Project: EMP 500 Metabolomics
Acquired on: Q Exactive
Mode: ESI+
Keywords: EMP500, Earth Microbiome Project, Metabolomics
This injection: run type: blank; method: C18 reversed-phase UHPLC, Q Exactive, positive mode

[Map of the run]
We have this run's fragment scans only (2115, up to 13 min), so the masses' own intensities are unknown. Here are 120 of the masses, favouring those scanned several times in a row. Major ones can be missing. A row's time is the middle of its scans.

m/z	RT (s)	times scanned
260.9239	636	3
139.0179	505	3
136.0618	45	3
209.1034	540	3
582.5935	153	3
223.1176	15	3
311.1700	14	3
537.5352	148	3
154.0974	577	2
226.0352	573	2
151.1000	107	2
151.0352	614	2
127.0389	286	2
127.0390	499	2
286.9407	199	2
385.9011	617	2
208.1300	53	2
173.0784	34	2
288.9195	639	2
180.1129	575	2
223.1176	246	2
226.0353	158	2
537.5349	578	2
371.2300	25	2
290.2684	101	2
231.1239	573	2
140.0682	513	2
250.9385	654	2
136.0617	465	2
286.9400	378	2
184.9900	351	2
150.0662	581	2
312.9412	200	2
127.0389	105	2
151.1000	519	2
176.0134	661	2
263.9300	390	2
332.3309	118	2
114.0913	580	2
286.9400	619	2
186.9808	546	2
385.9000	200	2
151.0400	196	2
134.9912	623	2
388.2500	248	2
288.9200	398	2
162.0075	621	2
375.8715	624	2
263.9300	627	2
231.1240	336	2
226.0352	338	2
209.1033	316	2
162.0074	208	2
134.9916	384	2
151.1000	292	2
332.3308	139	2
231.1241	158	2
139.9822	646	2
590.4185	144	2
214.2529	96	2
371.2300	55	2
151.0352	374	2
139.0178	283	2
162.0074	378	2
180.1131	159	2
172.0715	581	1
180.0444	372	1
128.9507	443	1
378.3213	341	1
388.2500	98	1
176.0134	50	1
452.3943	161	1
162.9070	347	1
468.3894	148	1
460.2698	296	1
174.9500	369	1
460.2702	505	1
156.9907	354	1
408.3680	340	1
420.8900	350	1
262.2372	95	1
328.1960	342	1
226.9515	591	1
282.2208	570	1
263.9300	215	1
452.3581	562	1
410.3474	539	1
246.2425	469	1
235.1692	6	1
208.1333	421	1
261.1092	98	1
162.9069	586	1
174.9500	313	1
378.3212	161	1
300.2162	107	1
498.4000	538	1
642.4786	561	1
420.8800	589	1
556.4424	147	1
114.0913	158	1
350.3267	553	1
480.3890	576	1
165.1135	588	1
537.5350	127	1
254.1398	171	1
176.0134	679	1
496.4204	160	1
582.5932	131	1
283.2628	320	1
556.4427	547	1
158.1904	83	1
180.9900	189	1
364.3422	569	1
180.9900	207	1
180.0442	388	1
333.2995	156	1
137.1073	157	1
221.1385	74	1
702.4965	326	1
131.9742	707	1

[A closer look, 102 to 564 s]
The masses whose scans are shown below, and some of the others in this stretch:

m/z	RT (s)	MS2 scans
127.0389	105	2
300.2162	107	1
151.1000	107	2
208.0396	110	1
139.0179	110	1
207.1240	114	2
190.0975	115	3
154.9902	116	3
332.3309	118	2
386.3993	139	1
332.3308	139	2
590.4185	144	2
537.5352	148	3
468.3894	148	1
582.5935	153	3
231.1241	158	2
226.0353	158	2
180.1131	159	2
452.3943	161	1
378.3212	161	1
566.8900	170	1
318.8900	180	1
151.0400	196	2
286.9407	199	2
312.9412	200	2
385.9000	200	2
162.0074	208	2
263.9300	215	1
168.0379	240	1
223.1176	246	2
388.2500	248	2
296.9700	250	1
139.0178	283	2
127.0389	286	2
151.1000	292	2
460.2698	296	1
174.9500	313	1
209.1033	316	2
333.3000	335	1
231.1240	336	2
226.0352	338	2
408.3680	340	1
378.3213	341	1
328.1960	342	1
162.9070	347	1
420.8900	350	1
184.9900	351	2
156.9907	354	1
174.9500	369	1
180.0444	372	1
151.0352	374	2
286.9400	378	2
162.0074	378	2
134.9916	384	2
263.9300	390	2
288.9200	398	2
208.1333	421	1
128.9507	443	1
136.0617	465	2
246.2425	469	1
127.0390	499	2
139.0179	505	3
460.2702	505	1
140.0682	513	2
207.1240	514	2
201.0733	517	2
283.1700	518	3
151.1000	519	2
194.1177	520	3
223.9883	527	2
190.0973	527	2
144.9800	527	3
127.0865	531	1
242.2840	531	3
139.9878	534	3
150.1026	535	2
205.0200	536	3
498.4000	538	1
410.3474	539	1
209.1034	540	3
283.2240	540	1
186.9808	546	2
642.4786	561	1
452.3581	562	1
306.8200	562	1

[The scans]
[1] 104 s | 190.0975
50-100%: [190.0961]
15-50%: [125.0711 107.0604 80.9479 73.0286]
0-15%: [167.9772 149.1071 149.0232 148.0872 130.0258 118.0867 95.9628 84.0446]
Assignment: The ion is C10H12N3O+. A better scan would help confirm this.

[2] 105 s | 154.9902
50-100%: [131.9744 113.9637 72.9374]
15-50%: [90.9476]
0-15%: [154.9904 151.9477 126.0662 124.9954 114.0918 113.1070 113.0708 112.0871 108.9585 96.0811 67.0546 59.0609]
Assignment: Reads as inorganic or metal-containing ion. Confidence 0.80.

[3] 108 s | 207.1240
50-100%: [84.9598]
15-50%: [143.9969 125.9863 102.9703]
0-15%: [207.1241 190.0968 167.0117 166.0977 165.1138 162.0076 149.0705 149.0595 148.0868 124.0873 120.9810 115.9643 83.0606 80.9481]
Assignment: Ion formula probably C10H15N4O+. This ion alone may not settle the call. Some main peaks are unassigned, so the spectrum may be mixed.

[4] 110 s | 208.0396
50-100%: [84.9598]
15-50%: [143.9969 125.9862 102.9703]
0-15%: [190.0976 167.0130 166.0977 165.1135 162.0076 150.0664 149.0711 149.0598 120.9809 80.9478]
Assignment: Reads as calcium adduct ion (CaC7H10N3O2+). Confidence 0.80.

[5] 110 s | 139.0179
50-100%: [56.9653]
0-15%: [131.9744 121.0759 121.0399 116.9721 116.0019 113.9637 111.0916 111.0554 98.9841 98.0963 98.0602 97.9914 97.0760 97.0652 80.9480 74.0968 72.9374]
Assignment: Reads as inorganic or metal-containing ion. Confidence 0.80.

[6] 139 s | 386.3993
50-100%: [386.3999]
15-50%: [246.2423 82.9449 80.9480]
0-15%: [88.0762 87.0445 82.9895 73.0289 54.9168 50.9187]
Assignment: The ion is C24H52NO2+. A better scan would help confirm this.

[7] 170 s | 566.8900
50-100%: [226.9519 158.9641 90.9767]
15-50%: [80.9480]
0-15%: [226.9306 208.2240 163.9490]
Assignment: Reads as salt cluster ion. Confidence 0.80.

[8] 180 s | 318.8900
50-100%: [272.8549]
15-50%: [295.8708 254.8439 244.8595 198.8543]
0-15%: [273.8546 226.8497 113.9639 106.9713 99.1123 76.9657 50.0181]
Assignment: Reads as inorganic or metal-containing ion. Confidence 0.80.

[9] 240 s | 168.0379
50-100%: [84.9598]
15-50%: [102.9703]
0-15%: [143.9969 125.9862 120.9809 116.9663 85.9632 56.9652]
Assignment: Reads as inorganic or metal-containing ion. Confidence 0.80.

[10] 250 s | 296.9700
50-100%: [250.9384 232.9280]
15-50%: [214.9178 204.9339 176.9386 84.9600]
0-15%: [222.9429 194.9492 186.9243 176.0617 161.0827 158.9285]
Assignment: Reads as inorganic or metal-containing ion. Confidence 0.80.

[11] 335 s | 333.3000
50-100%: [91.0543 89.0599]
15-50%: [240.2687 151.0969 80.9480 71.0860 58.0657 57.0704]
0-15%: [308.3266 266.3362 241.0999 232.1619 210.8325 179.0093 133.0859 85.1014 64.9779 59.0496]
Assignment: Tentatively 2-[2-(2-tridecoxyethoxy)ethoxy]ethanol, CCCCCCCCCCCCCOCCOCCOCCO or a related isomer (C19H40O4, [M+H]+). Confidence 0.53. Class: Organooxygen compounds.

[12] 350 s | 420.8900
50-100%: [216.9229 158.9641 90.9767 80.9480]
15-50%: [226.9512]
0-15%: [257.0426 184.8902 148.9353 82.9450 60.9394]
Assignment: Reads as inorganic or metal-containing ion. Confidence 0.80.

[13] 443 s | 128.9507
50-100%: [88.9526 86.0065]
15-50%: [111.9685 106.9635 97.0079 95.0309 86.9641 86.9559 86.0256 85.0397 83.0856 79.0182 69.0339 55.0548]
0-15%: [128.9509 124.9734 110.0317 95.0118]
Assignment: Unassigned.

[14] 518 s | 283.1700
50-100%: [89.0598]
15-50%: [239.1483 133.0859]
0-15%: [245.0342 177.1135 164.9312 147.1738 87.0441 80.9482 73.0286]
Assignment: Small ions: 89.0598 C4H9O2+, 87.0441 C4H7O2+, 73.0286 C3H5O2+.

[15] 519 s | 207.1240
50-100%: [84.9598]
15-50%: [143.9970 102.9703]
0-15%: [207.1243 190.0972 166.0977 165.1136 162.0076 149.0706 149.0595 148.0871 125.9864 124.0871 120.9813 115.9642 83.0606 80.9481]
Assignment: The ion is C10H15N4O+. This ion alone may not settle the call. Some main peaks are unassigned, so the spectrum may be mixed.

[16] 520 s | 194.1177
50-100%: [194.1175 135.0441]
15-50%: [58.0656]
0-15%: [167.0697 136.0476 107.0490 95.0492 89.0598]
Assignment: Tentatively (4-carboxyphenyl)methyl-trimethylazanium, C[N+](C)(C)Cc1ccc(C(=O)O)cc1 (C11H16NO2, [M]+). Confidence 0.58.
Ranked candidates for C11H16NO2 [M]+:
  (4-carboxyphenyl)methyl-trimethylazanium, C[N+](C)(C)Cc1ccc(C(=O)O)cc1, p=0.58
  (3-carboxyphenyl)methyl-trimethylazanium, C[N+](C)(C)Cc1cccc(C(=O)O)c1, p=0.06
  none of these, p=0.36

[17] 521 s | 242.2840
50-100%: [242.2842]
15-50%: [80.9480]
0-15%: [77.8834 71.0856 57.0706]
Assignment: The ion is C16H36N+.

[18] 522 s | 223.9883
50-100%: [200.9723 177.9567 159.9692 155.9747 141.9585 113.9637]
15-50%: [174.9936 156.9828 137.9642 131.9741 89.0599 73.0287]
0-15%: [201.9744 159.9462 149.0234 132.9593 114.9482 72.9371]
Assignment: Reads as inorganic or metal-containing ion. Confidence 0.80.

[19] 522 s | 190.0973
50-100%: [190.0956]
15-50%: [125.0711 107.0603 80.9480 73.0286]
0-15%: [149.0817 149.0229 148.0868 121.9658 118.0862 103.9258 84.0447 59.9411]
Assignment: Mass differences fit C2H2O to 148.0868. Small ions: 107.0603 C6H7N2+, 84.0447 C4H6NO+.

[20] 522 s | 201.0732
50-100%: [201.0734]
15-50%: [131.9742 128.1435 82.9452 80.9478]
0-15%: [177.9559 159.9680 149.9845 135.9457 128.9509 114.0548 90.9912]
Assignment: Reads as inorganic or metal-containing ion. Confidence 0.80.

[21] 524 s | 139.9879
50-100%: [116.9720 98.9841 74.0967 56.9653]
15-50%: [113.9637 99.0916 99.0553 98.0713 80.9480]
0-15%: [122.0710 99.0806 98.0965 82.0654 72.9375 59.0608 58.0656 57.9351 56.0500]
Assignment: Reads as inorganic or metal-containing ion. Confidence 0.80.

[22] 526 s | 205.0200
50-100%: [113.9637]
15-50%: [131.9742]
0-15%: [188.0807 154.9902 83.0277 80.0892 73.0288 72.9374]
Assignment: Reads as inorganic or metal-containing ion. Confidence 0.80.

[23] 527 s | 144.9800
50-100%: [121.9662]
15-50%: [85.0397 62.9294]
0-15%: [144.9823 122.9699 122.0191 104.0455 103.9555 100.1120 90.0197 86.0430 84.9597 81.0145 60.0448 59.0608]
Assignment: Unknown.

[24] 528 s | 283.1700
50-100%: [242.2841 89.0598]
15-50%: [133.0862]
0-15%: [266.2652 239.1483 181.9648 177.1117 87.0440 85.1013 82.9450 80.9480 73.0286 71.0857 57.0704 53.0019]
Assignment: Small ions: 133.0862 C6H13O3+, 89.0598 C4H9O2+, 87.0440 C4H7O2+, 73.0286 C3H5O2+, 57.0704 C4H9+.

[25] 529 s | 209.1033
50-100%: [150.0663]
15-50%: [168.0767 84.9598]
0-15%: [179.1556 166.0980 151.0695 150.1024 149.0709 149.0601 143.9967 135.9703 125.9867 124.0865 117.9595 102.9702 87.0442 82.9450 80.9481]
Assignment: Ion formula probably C9H13N4O2+. This ion alone may not settle the call. Confidence 0.68.

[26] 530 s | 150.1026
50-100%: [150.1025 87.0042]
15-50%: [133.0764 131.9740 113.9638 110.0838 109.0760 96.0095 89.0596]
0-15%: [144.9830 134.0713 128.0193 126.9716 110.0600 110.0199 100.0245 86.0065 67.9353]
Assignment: Ion formula probably C8H12N3+. The call may need more than this one scan.

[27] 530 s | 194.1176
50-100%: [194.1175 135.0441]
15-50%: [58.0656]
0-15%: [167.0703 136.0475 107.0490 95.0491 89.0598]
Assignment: Tentatively (4-carboxyphenyl)methyl-trimethylazanium, C[N+](C)(C)Cc1ccc(C(=O)O)cc1 (C11H16NO2, [M]+). Confidence 0.58.
Ranked candidates for C11H16NO2 [M]+:
  (4-carboxyphenyl)methyl-trimethylazanium, C[N+](C)(C)Cc1ccc(C(=O)O)cc1, p=0.58
  (3-carboxyphenyl)methyl-trimethylazanium, C[N+](C)(C)Cc1cccc(C(=O)O)c1, p=0.06
  none of these, p=0.36

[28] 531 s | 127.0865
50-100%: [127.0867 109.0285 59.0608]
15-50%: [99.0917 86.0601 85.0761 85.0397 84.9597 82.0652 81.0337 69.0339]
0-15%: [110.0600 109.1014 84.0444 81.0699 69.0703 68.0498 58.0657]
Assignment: Ion C6H11N2O+, likely [M+H]+ of C6H10N2O; structure open. Confidence 0.80.
Ranked candidates for C6H10N2O [M+H]+:
  2,4-dimethyl-4,5-dihydro-1H-pyrimidin-6-one, CC1=NC(C)CC(=O)N1, p=0.24
  2,5-dimethyl-4,5-dihydro-1H-pyrimidin-6-one, CC1=NCC(C)C(=O)N1, p=0.12
  2-methyl-1,4,5,6-tetrahydro-1,3-diazepin-7-one, CC1=NCCCC(=O)N1, p=0.04
  none of these, p=0.60

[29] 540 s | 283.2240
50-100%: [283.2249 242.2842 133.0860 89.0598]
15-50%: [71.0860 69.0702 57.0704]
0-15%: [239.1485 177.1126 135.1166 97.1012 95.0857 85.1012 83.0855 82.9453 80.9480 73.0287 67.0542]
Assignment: Ion formula probably C15H32NaO3+. Confidence 0.67.
Ranked candidates for C15H32O3 [M+Na]+:
  2-(2-undecoxyethoxy)ethanol, CCCCCCCCCCCOCCOCCO, p=0.09
  none of these, p=0.91

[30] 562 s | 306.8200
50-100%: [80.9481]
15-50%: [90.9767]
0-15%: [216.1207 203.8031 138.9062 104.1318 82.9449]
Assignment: Reads as inorganic or metal-containing ion. Confidence 0.80.

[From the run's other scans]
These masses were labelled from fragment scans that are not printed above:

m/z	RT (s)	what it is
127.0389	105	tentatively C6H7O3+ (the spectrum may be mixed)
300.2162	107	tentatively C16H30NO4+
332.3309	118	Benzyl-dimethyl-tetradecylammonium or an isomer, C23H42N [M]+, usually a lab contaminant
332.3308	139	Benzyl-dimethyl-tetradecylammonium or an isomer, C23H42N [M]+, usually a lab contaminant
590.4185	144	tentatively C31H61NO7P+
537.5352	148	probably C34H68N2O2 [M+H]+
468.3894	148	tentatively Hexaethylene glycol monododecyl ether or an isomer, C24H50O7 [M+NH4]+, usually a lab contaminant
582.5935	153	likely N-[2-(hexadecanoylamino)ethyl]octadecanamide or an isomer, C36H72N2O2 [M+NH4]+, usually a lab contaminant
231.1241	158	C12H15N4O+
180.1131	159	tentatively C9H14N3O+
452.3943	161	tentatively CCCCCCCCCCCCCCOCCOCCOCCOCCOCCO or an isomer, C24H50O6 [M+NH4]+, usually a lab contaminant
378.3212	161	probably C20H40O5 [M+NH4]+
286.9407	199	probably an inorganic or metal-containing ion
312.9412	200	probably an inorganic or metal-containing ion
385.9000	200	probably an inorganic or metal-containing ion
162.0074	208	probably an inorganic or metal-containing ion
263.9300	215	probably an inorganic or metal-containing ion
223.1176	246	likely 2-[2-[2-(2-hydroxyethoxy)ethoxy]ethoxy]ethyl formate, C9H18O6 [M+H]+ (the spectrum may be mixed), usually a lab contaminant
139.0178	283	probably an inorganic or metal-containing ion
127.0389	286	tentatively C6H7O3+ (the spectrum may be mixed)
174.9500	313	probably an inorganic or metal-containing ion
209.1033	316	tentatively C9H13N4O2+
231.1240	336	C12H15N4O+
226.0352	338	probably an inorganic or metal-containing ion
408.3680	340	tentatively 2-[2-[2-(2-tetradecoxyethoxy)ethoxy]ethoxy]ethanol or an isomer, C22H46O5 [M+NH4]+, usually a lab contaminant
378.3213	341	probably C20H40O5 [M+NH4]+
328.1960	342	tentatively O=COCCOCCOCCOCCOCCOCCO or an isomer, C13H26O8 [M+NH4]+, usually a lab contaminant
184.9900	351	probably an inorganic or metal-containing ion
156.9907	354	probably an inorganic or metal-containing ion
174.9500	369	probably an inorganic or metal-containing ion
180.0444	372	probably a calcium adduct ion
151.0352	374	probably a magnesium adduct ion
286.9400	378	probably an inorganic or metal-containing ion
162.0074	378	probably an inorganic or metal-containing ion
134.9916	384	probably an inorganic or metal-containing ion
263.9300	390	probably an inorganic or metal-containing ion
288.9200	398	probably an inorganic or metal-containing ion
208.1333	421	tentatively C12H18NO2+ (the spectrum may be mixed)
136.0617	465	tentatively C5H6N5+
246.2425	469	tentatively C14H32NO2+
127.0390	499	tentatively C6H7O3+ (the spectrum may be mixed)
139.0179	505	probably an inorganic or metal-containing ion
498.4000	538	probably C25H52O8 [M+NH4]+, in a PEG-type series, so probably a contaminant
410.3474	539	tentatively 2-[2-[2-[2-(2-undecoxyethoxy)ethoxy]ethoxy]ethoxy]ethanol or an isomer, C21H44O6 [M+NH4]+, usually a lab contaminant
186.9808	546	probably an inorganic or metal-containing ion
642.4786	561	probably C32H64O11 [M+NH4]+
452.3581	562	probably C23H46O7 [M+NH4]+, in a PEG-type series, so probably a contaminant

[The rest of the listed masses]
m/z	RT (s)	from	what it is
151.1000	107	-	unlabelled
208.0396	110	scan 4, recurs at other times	probably a calcium adduct ion (perhaps background, or a peak's tail)
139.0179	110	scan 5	probably an inorganic or metal-containing ion
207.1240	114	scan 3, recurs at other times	tentatively C10H15N4O+ (the spectrum may be mixed) (perhaps background, or a peak's tail)
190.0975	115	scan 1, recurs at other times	probably C10H12N3O+ (perhaps background, or a peak's tail)
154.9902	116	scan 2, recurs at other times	probably an inorganic or metal-containing ion (perhaps background, or a peak's tail)
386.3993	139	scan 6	probably C24H52NO2+
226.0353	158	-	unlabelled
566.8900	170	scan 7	probably a salt cluster ion
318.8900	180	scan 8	probably an inorganic or metal-containing ion
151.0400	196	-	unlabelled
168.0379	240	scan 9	probably an inorganic or metal-containing ion
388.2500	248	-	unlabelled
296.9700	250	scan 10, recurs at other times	probably an inorganic or metal-containing ion (perhaps background, or a peak's tail)
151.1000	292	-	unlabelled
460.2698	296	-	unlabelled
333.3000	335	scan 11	tentatively 2-[2-(2-tridecoxyethoxy)ethoxy]ethanol or an isomer, C19H40O4 [M+H]+, usually a lab contaminant
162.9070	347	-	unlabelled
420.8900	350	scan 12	probably an inorganic or metal-containing ion
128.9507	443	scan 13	unlabelled
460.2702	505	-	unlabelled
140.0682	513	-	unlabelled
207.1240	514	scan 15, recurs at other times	probably C10H15N4O+ (the spectrum may be mixed) (perhaps background, or a peak's tail)
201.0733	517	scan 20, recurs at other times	probably an inorganic or metal-containing ion (perhaps background, or a peak's tail)
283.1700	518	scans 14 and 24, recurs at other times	unlabelled (perhaps background, or a peak's tail)
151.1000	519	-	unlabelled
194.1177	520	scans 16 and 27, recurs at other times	tentatively (4-carboxyphenyl)methyl-trimethylazanium, C11H16NO2 [M]+, usually a lab contaminant (perhaps background, or a peak's tail)
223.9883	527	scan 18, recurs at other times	probably an inorganic or metal-containing ion (perhaps background, or a peak's tail)
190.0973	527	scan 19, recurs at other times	unlabelled (perhaps background, or a peak's tail)
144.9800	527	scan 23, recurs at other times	unlabelled (perhaps background, or a peak's tail)
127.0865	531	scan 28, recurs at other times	probably C6H10N2O [M+H]+ (perhaps background, or a peak's tail)
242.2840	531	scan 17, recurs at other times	probably C16H36N+ (perhaps background, or a peak's tail)
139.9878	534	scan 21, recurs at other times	probably an inorganic or metal-containing ion (perhaps background, or a peak's tail)
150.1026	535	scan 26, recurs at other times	tentatively C8H12N3+ (perhaps background, or a peak's tail)
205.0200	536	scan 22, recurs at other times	probably an inorganic or metal-containing ion (perhaps background, or a peak's tail)
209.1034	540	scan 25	tentatively C9H13N4O2+
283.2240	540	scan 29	tentatively C15H32NaO3+
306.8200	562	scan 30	probably an inorganic or metal-containing ion